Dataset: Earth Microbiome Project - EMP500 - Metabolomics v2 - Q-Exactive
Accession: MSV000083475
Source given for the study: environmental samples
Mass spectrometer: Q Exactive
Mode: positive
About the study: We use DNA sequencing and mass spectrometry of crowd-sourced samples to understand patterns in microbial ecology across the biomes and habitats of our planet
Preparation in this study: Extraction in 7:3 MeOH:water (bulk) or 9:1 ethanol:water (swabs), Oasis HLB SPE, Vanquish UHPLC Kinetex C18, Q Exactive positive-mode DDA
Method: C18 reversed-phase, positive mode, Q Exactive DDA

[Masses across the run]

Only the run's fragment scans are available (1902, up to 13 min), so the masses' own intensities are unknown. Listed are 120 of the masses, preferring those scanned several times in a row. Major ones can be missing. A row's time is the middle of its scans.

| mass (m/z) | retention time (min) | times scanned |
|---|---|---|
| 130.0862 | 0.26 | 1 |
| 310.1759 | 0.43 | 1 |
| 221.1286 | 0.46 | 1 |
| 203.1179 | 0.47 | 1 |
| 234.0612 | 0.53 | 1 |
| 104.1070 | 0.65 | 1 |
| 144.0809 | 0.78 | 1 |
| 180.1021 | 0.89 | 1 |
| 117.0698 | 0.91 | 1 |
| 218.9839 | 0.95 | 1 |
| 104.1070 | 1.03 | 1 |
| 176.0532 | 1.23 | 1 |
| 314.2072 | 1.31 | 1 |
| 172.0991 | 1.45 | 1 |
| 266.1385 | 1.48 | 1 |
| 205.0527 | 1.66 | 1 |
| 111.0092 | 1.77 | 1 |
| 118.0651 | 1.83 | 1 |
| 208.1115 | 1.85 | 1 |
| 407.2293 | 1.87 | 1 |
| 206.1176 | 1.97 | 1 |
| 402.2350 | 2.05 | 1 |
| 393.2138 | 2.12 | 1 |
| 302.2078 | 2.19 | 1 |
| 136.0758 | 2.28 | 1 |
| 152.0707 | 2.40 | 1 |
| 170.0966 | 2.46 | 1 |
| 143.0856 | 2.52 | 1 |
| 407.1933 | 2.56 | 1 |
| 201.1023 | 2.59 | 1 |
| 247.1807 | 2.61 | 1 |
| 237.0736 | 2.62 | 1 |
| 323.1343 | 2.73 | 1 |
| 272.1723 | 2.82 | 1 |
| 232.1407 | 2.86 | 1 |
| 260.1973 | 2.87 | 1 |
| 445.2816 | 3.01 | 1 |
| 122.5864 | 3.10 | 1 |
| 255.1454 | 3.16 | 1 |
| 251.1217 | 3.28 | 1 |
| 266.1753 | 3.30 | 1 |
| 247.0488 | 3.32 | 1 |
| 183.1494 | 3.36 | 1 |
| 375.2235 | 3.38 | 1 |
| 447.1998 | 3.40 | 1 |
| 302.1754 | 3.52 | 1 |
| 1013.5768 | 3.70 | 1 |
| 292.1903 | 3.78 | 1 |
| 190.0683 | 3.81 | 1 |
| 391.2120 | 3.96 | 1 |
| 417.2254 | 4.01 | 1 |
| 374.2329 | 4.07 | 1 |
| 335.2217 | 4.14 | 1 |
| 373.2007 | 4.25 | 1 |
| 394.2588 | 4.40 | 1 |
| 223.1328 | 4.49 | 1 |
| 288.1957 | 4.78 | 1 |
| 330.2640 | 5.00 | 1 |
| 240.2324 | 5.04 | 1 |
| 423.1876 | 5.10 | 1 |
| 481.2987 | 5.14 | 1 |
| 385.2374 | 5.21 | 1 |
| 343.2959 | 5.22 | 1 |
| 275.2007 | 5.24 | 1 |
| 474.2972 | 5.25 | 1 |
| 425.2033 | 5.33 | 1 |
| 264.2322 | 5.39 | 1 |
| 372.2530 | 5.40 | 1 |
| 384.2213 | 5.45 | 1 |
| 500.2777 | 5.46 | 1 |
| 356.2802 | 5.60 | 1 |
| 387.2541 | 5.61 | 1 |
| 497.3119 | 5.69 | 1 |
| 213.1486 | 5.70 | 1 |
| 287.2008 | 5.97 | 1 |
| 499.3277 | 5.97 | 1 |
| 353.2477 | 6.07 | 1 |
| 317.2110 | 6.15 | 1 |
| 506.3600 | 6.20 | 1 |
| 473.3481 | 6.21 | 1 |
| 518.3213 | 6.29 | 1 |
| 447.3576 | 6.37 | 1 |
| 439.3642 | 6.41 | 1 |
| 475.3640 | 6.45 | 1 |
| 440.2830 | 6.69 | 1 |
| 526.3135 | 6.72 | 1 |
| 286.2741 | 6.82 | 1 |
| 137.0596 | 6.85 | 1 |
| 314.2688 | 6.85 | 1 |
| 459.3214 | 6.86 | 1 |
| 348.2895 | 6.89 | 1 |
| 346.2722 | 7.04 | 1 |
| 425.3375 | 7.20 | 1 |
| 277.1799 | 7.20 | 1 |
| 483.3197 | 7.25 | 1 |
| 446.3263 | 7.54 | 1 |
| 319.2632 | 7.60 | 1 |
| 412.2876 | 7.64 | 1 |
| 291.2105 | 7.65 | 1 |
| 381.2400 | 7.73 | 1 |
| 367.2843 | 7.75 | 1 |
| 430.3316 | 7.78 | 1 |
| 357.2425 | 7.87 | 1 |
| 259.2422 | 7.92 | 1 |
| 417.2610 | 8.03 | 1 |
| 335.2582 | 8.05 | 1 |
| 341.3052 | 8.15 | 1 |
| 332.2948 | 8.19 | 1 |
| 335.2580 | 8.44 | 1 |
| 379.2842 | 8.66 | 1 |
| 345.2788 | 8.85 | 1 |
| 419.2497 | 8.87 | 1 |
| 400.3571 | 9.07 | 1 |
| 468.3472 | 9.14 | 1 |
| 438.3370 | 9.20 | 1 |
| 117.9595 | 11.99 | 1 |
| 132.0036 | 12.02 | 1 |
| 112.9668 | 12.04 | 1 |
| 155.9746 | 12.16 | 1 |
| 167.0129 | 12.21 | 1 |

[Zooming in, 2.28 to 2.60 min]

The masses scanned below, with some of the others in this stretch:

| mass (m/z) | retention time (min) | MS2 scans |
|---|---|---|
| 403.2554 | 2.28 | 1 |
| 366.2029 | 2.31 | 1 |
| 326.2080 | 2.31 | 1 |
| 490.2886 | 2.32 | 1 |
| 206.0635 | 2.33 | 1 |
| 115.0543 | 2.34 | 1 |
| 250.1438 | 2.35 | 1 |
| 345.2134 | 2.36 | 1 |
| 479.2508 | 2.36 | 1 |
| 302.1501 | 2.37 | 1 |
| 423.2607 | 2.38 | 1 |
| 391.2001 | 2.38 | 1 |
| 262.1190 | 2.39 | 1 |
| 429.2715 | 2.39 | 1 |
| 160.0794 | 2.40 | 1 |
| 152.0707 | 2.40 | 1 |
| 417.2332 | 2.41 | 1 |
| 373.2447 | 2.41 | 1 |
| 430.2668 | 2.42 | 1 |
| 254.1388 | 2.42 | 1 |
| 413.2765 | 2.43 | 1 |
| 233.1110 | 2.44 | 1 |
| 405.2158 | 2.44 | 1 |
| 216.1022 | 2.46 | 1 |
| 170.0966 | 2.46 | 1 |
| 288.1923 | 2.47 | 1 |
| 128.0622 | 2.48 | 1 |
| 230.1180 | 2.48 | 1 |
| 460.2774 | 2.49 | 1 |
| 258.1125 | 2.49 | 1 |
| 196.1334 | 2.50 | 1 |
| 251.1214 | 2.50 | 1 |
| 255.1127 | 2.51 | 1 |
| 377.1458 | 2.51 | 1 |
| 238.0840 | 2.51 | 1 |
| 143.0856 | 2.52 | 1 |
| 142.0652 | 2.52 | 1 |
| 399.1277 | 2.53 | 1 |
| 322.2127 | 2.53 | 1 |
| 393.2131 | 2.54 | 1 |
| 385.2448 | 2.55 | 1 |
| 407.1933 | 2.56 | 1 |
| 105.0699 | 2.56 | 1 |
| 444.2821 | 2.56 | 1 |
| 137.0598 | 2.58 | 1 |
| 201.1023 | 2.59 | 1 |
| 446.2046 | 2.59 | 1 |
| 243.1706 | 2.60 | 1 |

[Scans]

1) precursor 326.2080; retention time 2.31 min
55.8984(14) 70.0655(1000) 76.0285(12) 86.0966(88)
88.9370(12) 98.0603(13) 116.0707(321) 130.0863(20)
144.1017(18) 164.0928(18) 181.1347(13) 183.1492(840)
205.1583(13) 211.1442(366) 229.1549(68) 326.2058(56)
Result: Likely formula C16H27N3O4 ([M+H]+, ion C16H28N3O4+). (p = 1.00). Likely class: Carboxylic acids and derivatives.
Peak assignments:
- 70.0655 C4H8N+
- 86.0966 C5H12N+
- 116.0707 C5H10NO2+
- 183.1492 C10H19N2O+
- 211.1442 C11H19N2O2+
- 229.1549 C11H21N2O3+ (C5H7NO lost)
- 326.2058 C16H28N3O4+ precursor
Ranked candidates for C16H27N3O4 [M+H]+:
- Pro-Leu-Pro, CC(C)CC(NC(=O)C1CCCN1)C(=O)N1CCCC1C(=O)O 0.21
- Pro-Ile-Pro, CCC(C)C(NC(=O)C1CCCN1)C(=O)N1CCCC1C(=O)O 0.18
- something else 0.61

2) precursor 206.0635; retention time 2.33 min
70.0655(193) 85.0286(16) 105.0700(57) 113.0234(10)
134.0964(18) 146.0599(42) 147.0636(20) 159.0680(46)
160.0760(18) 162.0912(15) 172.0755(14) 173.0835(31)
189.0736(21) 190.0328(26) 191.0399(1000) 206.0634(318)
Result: Ion C11H12NOS+; neutral C11H11NOS, RDBE 7; structure open.
Peak assignments:
- 70.0655 C4H8N+
- 105.0700 C8H9+
- 146.0599 C9H8NO+ (C2H4S lost)
- 191.0399 C10H9NOS+•
- 206.0634 C11H12NOS+ precursor

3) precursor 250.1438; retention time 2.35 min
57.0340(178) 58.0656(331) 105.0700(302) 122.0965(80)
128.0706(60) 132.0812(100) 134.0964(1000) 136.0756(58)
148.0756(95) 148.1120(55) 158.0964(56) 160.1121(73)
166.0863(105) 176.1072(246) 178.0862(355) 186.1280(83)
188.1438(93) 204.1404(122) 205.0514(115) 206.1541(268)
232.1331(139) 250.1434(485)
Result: Composition C14H20NO3+; not identified further. (p = 0.99).
Peak assignments:
- 57.0340 C3H5O+
- 58.0656 C3H8N+
- 105.0700 C8H9+
- 122.0965 C8H12N+
- 128.0706 C6H10NO2+
- 132.0812 C9H10N+
- 134.0964 C9H12N+
- 136.0756 C8H10NO+
- 148.0756 C9H10NO+
- 148.1120 C10H14N+
- 158.0964 C11H12N+ (C3H8O3 lost)
- 160.1121 C11H14N+ (C3H6O3 lost)
- 166.0863 C9H12NO2+ (C5H8O lost)
- 176.1072 C11H14NO+ (C3H6O2 lost)
- 178.0862 C10H12NO2+ (C4H8O lost)
- 186.1280 C13H16N+ (CH2O2 + H2O lost)
- 188.1438 C13H18N+ (CH2O3 lost)
- 206.1541 C13H20NO+ (CO2 lost)
- 232.1331 C14H18NO2+ (H2O lost)
- 250.1434 C14H20NO3+ precursor

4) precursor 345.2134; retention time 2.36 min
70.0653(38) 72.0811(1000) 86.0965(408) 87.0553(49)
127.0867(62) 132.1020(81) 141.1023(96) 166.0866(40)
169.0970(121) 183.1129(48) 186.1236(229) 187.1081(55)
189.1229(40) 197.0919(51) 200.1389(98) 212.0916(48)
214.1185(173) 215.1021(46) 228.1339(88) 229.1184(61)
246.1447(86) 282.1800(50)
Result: Likely formula C15H28N4O5 ([M+H]+, ion C15H29N4O5+). (p = 0.93). Likely class: Polypeptides.
Peak assignments:
- 72.0811 C4H10N+
- 86.0965 C5H12N+
- 87.0553 C3H7N2O+
- 127.0867 C6H11N2O+
- 132.1020 C6H14NO2+
- 141.1023 C7H13N2O+
- 169.0970 C8H13N2O2+
- 183.1129 C9H15N2O2+
- 186.1236 C8H16N3O2+
- 187.1081 C8H15N2O3+
- 189.1229 C8H17N2O3+
- 197.0919 C9H13N2O3+
- 200.1389 C9H18N3O2+
- 212.0916 C10H14NO4+
- 214.1185 C9H16N3O3+
- 215.1021 C9H15N2O4+
- 228.1339 C10H18N3O3+
- 229.1184 C10H17N2O4+
- 246.1447 C10H20N3O4+ (C5H9NO lost)
Ranked candidates for C15H28N4O5 [M+H]+:
- Val-Asn-Ile, CCC(C)C(NC(=O)C(CC(N)=O)NC(=O)C(N)C(C)C)C(=O)O 0.17
- Val-Asn-Leu, CC(C)CC(NC(=O)C(CC(N)=O)NC(=O)C(N)C(C)C)C(=O)O 0.14
- something else 0.69

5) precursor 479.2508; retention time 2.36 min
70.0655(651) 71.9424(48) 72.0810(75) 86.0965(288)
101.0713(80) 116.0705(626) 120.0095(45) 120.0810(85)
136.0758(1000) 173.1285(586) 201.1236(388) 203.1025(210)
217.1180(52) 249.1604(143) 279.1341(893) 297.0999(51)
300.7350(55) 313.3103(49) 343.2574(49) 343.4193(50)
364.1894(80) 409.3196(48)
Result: Likely formula C23H34N4O7 ([M+H]+, ion C23H35N4O7+). (p = 0.98).
Peak assignments:
- 70.0655 C4H8N+
- 72.0810 C4H10N+
- 86.0965 C5H12N+
- 101.0713 C4H9N2O+
- 116.0705 C5H10NO2+
- 120.0810 C8H10N+
- 136.0758 C8H10NO+
- 173.1285 C8H17N2O2+
- 201.1236 C9H17N2O3+
- 203.1025 C8H15N2O4+
- 217.1180 C9H17N2O4+
- 249.1604 C14H21N2O2+
- 279.1341 C14H19N2O4+

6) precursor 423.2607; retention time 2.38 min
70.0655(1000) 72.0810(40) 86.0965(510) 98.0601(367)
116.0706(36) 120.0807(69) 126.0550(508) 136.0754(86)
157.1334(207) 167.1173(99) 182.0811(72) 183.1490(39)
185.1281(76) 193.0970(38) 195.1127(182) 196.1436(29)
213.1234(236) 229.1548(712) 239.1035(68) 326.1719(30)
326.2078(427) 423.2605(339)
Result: Likely formula C21H34N4O5 ([M+H]+, ion C21H35N4O5+). (p = 0.96). Likely class: Polypeptides.
Peak assignments:
- 70.0655 C4H8N+
- 72.0810 C4H10N+
- 86.0965 C5H12N+
- 98.0601 C5H8NO+
- 120.0807 C8H10N+
- 126.0550 C6H8NO2+
- 136.0754 C8H10NO+
- 157.1334 C8H17N2O+
- 167.1173 C9H15N2O+
- 182.0811 C9H12NO3+
- 185.1281 C9H17N2O2+
- 195.1127 C10H15N2O2+
- 213.1234 C10H17N2O3+
- 229.1548 C11H21N2O3+
- 239.1035 C11H15N2O4+
- 326.2078 C16H28N3O4+ (C5H7NO lost)
- 423.2605 C21H35N4O5+ precursor
Ranked candidates for C21H34N4O5 [M+H]+:
- CC(C)CC(NC(=O)C1CCCN1C(=O)C1CCCN1C(=O)C1CCCN1)C(=O)O (in silico) 0.09
- CCC(C)C(NC(=O)C1CCCN1C(=O)C1CCCN1C(=O)C1CCCN1)C(=O)O (in silico) 0.09
- something else 0.82

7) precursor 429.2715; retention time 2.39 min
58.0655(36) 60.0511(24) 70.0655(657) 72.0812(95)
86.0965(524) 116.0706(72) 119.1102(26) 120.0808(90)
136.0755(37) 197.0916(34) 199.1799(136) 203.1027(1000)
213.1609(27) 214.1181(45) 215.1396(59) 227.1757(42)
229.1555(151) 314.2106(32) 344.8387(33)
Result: Likely formula C20H36N4O6 ([M+H]+, ion C20H37N4O6+). (p = 0.97). Likely class: Polypeptides.
Peak assignments:
- 70.0655 C4H8N+
- 72.0812 C4H10N+
- 86.0965 C5H12N+
- 116.0706 C5H10NO2+
- 120.0808 C8H10N+
- 199.1799 C11H23N2O+
- 203.1027 C8H15N2O4+
- 214.1181 C9H16N3O3+
- 215.1396 C10H19N2O3+
- 227.1757 C12H23N2O2+
- 229.1555 C11H21N2O3+

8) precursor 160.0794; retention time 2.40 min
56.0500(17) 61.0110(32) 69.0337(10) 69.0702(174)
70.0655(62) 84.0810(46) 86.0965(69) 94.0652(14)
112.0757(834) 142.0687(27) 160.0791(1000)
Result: Likely formula C7H13NOS ([M+H]+, ion C7H14NOS+). (p = 0.72).
Peak assignments:
- 69.0702 C5H9+ (C2H5NOS lost)
- 70.0655 C4H8N+ (C3H6OS lost)
- 84.0810 C5H10N+ (C2H4OS lost)
- 86.0965 C5H12N+ (C2H2OS lost)
- 112.0757 C6H10NO+ (CH4S lost)
- 160.0791 C7H14NOS+ precursor

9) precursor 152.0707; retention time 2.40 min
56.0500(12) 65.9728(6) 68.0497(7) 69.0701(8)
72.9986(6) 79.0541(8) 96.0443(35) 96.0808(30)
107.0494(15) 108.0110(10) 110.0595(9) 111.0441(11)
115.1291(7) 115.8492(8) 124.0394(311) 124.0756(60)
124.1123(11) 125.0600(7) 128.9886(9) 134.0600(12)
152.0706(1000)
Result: Composition C8H10NO2+; not identified further. (p = 0.99).
Peak assignments:
- 96.0443 C5H6NO+ (C3H4O lost)
- 96.0808 C6H10N+ (C2O2 lost)
- 107.0494 C7H7O+ (CH3NO lost)
- 124.0394 C6H6NO2+ (C2H4 lost)
- 124.0756 C7H10NO+ (CO lost)
- 152.0706 C8H10NO2+ precursor

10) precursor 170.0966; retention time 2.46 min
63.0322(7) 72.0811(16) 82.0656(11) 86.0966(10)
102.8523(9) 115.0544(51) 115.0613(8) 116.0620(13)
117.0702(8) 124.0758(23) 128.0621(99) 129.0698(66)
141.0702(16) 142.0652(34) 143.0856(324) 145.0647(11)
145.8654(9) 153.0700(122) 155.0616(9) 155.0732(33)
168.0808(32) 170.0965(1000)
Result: Composition C12H12N+; not identified further. (p = 1.00).
Peak assignments:
- 115.0544 C9H7+ (C3H5N lost)
- 128.0621 C10H8+•
- 129.0698 C10H9+ (C2H3N lost)
- 141.0702 C11H9+ (CH3N lost)
- 142.0652 C10H8N+ (C2H4 lost)
- 143.0856 C11H11+ (HCN lost)
- 153.0700 C12H9+ (NH3 lost)
- 170.0965 C12H12N+ precursor

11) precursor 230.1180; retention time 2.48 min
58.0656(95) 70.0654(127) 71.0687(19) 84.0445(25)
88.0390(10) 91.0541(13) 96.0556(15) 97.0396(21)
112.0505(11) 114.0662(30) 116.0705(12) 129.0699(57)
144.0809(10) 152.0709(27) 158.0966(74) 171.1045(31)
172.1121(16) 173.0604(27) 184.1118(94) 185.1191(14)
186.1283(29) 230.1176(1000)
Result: Tentative composition C14H16NO2+. (p = 0.56).
Peak assignments:
- 58.0656 C3H8N+
- 70.0654 C4H8N+
- 84.0445 C4H6NO+
- 88.0390 C3H6NO2+
- 91.0541 C7H7+
- 116.0705 C5H10NO2+
- 129.0699 C10H9+
- 144.0809 C10H10N+ (C4H6O2 lost)
- 152.0709 C8H10NO2+ (C6H6 lost)
- 158.0966 C11H12N+ (C3H4O2 lost)
- 171.1045 C12H13N+•
- 172.1121 C12H14N+ (C2H2O2 lost)
- 173.0604 C11H9O2+ (C3H7N lost)
- 184.1118 C13H14N+ (CH2O2 lost)
- 185.1191 C13H15N+•
- 186.1283 C13H16N+ (CO2 lost)
- 230.1176 C14H16NO2+ precursor

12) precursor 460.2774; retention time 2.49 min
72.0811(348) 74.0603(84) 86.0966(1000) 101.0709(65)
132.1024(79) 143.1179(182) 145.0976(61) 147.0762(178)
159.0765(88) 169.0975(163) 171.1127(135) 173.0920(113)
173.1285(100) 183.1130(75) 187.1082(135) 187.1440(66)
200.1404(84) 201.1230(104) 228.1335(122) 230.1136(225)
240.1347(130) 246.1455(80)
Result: Likely formula C20H37N5O7 ([M+H]+, ion C20H38N5O7+). A better scan would help confirm this. (p = 0.81).
Peak assignments:
- 72.0811 C4H10N+
- 74.0603 C3H8NO+
- 86.0966 C5H12N+
- 101.0709 C4H9N2O+
- 132.1024 C6H14NO2+
- 143.1179 C7H15N2O+
- 145.0976 C6H13N2O2+
- 147.0762 C5H11N2O3+
- 159.0765 C6H11N2O3+
- 169.0975 C8H13N2O2+
- 171.1127 C8H15N2O2+
- 173.0920 C7H13N2O3+
- 173.1285 C8H17N2O2+
- 183.1130 C9H15N2O2+
- 187.1082 C8H15N2O3+
- 187.1440 C9H19N2O2+
- 201.1230 C9H17N2O3+
- 228.1335 C10H18N3O3+
- 230.1136 C9H16N3O4+
- 240.1347 C11H18N3O3+
- 246.1455 C10H20N3O4+

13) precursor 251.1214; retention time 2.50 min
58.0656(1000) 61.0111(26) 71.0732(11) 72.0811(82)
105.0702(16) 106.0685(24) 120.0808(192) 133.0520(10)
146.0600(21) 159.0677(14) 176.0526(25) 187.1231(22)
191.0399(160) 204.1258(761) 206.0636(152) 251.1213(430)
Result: Formula only (level 4): C13H18N2OS, [M+H]+.
Peak assignments:
- 58.0656 C3H8N+
- 72.0811 C4H10N+
- 120.0808 C8H10N+
- 191.0399 C10H9NOS+•
- 204.1258 C12H16N2O+•
- 206.0636 C11H12NOS+ (C2H7N lost)
- 251.1213 C13H19N2OS+ precursor

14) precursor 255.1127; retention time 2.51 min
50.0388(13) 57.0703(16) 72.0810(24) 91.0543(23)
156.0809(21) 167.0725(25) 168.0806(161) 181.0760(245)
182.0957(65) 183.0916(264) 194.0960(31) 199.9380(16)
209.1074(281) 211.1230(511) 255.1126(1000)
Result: Likely formula C15H14N2O2 ([M+H]+, ion C15H15N2O2+). (p = 0.81).
Peak assignments:
- 91.0543 C7H7+
- 156.0809 C11H10N+ (C4H5NO2 lost)
- 168.0806 C12H10N+ (C3H5NO2 lost)
- 181.0760 C12H9N2+ (C3H6O2 lost)
- 182.0957 C13H12N+ (C2H3NO2 lost)
- 183.0916 C12H11N2+ (C3H4O2 lost)
- 194.0960 C14H12N+ (CH3NO2 lost)
- 209.1074 C14H13N2+ (CH2O2 lost)
- 211.1230 C14H15N2+ (CO2 lost)
- 255.1126 C15H15N2O2+ precursor

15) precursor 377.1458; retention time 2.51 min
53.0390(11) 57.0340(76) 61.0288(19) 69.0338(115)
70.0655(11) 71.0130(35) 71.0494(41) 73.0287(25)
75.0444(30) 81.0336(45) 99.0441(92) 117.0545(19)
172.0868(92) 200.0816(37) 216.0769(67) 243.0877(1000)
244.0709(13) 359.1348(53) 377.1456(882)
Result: Neutral formula C17H20N4O6 ([M+H]+); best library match Riboflavin, SMILES Cc1cc2nc3c(=O)[nH]c(=O)nc-3n(CC(O)C(O)C(O)CO)c2cc1C. Compound class: Pteridines and derivatives.
Peak assignments:
- 53.0390 C4H5+
- 57.0340 C3H5O+
- 61.0288 C2H5O2+
- 69.0338 C4H5O+
- 71.0130 C3H3O2+
- 71.0494 C4H7O+
- 73.0287 C3H5O2+
- 75.0444 C3H7O2+
- 81.0336 C5H5O+
- 99.0441 C5H7O2+
- 117.0545 C5H9O3+
- 172.0868 C10H10N3+
- 200.0816 C11H10N3O+
- 216.0769 C11H10N3O2+
- 243.0877 C12H11N4O2+ (*n1c2nc(=O)[nH]c(=O)c-2nc2cc(C)c(C)cc21)
- 359.1348 C17H19N4O5+ (H2O lost)
- 377.1456 C17H21N4O6+ precursor

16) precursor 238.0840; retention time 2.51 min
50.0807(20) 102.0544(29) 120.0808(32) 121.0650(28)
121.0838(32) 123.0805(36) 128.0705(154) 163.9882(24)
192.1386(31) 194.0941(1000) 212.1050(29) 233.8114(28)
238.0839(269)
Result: Likely formula C13H13NO2 ([M+Na]+, ion C13H13NNaO2+). This ion alone may not settle the call. (p = 0.79).
Peak assignments:
- 128.0705 C6H10NO2+
- 194.0941 C12H13NNa+ (CO2 lost)
- 238.0839 C13H13NNaO2+ precursor

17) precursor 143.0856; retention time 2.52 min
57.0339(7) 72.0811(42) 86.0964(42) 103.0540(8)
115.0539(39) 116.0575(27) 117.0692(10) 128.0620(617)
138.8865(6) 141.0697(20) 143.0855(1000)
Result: Composition C11H11+; not identified further. (p = 0.97).
Peak assignments:
- 115.0539 C9H7+ (C2H4 lost)
- 128.0620 C10H8+•
- 143.0855 C11H11+ precursor

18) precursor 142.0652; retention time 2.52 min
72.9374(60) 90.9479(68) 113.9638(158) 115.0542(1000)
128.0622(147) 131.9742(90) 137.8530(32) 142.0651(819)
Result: Composition C10H8N+; not identified further. (p = 0.99).
Peak assignments:
- 115.0542 C9H7+ (HCN lost)
- 142.0651 C10H8N+ precursor

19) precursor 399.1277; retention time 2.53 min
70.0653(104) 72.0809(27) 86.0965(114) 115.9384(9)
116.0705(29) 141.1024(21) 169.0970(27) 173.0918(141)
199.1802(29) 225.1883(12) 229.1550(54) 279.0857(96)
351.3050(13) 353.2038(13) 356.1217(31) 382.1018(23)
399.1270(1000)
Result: Appears at about the same time as scan 15, and the two masses fit one molecule, C17H20N4O6, as [M+H]+ there and [M+Na]+ here. [M+Na]+ of C17H20N4O6; best candidate, uncertain: Riboflavin, Cc1cc2nc3c(=O)[nH]c(=O)nc-3n(CC(O)C(O)C(O)CO)c2cc1C. (p = 0.58). Likely class: Pteridines and derivatives. This ion alone may not settle the call.
Peak assignments:
- 70.0653 C4H8N+
- 72.0809 C4H10N+
- 86.0965 C5H12N+
- 116.0705 C5H10NO2+
- 141.1024 C7H13N2O+
- 169.0970 C8H13N2O2+
- 173.0918 C7H13N2O3+
- 356.1217 C16H19N3NaO5+ (HNCO lost)
- 382.1018 C17H17N3NaO6+ (NH3 lost)
- 399.1270 C17H20N4NaO6+ precursor

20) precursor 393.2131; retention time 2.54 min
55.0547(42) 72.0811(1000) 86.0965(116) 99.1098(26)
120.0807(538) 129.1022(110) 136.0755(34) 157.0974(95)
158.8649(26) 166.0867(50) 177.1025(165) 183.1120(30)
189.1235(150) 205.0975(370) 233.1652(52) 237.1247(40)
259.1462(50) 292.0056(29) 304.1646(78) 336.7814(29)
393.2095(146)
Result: Likely formula C19H28N4O5 ([M+H]+, ion C19H29N4O5+). (p = 0.86).
Peak assignments:
- 55.0547 C4H7+
- 72.0811 C4H10N+
- 86.0965 C5H12N+
- 120.0807 C8H10N+
- 129.1022 C6H13N2O+
- 157.0974 C7H13N2O2+
- 166.0867 C9H12NO2+
- 177.1025 C10H13N2O+
- 189.1235 C8H17N2O3+
- 205.0975 C11H13N2O2+
- 233.1652 C14H21N2O+
- 304.1646 C16H22N3O3+ (C3H7NO2 lost)
- 393.2095 C19H29N4O5+ precursor

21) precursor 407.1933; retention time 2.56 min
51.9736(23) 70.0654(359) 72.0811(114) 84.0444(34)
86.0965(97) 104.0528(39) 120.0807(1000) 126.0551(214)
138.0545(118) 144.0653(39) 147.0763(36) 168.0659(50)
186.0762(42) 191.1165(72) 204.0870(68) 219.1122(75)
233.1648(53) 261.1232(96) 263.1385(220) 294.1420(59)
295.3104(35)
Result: Tentative composition C19H27N4O6+. A better scan would help confirm this. (p = 0.52).
Peak assignments:
- 70.0654 C4H8N+
- 72.0811 C4H10N+
- 86.0965 C5H12N+
- 120.0807 C8H10N+
- 126.0551 C6H8NO2+
- 138.0545 C7H8NO2+
- 168.0659 C8H10NO3+
- 186.0762 C8H12NO4+
- 204.0870 C8H14NO5+
- 219.1122 C12H15N2O2+
- 233.1648 C14H21N2O+
- 261.1232 C14H17N2O3+
- 263.1385 C14H19N2O3+

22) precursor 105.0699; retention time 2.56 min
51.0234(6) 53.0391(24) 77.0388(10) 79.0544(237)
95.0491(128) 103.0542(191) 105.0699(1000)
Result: Composition C8H9+; not identified further.

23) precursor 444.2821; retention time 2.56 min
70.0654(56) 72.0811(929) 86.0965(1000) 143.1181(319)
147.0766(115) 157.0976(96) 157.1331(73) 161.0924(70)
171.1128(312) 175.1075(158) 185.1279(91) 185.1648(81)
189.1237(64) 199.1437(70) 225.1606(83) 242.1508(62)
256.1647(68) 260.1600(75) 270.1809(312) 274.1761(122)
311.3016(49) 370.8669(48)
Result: Likely formula C20H37N5O6 ([M+H]+, ion C20H38N5O6+). (p = 0.98). Likely class: Polypeptides.
Peak assignments:
- 70.0654 C4H8N+
- 72.0811 C4H10N+
- 86.0965 C5H12N+
- 143.1181 C7H15N2O+
- 147.0766 C5H11N2O3+
- 157.0976 C7H13N2O2+
- 157.1331 C8H17N2O+
- 161.0924 C6H13N2O3+
- 171.1128 C8H15N2O2+
- 175.1075 C7H15N2O3+
- 185.1279 C9H17N2O2+
- 185.1648 C10H21N2O+
- 189.1237 C8H17N2O3+
- 199.1437 C10H19N2O2+
- 225.1606 C12H21N2O2+
- 242.1508 C11H20N3O3+
- 256.1647 C12H22N3O3+
- 260.1600 C11H22N3O4+
- 270.1809 C13H24N3O3+
- 274.1761 C12H24N3O4+

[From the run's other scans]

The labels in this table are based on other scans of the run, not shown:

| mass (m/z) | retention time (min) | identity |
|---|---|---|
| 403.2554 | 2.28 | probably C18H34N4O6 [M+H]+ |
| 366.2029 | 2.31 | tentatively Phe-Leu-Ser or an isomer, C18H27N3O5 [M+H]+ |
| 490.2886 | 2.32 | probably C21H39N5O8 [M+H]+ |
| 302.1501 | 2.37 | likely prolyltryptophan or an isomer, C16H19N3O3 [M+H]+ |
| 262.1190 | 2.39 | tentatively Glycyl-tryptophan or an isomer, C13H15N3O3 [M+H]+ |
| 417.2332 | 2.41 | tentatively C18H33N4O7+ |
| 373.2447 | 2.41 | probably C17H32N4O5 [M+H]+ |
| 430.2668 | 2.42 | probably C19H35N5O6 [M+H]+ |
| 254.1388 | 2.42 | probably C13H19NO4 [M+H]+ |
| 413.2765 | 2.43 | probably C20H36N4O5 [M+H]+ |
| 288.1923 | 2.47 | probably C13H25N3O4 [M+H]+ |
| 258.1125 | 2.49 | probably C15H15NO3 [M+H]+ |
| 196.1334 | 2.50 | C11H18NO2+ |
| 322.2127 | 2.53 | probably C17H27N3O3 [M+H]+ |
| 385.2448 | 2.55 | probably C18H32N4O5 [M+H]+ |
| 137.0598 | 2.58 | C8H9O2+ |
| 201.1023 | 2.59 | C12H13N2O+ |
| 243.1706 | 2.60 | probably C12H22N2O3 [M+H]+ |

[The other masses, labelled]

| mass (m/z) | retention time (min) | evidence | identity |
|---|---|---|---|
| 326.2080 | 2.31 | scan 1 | probably C16H27N3O4 [M+H]+ |
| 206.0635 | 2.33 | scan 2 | C11H12NOS+ |
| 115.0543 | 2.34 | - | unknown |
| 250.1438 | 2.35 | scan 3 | C14H20NO3+ |
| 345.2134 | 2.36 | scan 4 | probably C15H28N4O5 [M+H]+ |
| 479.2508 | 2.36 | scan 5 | probably C23H34N4O7 [M+H]+ |
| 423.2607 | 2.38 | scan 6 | probably C21H34N4O5 [M+H]+ |
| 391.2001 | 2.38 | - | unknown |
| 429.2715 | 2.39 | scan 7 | probably C20H36N4O6 [M+H]+ |
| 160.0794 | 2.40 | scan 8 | probably C7H13NOS [M+H]+ |
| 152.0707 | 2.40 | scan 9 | C8H10NO2+ |
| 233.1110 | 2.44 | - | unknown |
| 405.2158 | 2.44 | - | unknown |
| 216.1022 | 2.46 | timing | probably [M+H]+ of the molecule that gives 238.0840 (C13H13NO2) |
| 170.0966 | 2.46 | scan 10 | C12H12N+ |
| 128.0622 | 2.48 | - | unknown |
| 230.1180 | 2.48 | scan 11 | tentatively C14H16NO2+ |
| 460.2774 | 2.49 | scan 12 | probably C20H37N5O7 [M+H]+ |
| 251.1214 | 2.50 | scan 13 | probably C13H18N2OS [M+H]+ |
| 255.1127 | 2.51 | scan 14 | probably C15H14N2O2 [M+H]+ |
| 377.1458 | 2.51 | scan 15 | putatively Riboflavin, C17H20N4O6 [M+H]+ |
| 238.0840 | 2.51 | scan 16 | probably C13H13NO2 [M+Na]+ |
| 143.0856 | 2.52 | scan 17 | C11H11+ |
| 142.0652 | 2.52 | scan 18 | C10H8N+ |
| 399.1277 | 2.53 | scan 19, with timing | probably [M+Na]+ of the molecule that gives 377.1458 (putatively Riboflavin) |
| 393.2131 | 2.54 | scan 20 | probably C19H28N4O5 [M+H]+ |
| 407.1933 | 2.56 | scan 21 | tentatively C19H27N4O6+ |
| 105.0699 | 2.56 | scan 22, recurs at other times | probably C8H9+ (perhaps background, or a peak's tail) |
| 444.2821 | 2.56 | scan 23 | probably C20H37N5O6 [M+H]+ |
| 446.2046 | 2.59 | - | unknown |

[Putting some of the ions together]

- At 2.51 min, 2 masses probably come from one molecule, putatively Riboflavin (C17H20N4O6): 377.1458 [M+H]+ and 399.1277 [M+Na]+.
- At 2.51 min, 2 masses probably come from one molecule, C13H13NO2: 238.0840 [M+Na]+ and 216.1022 [M+H]+.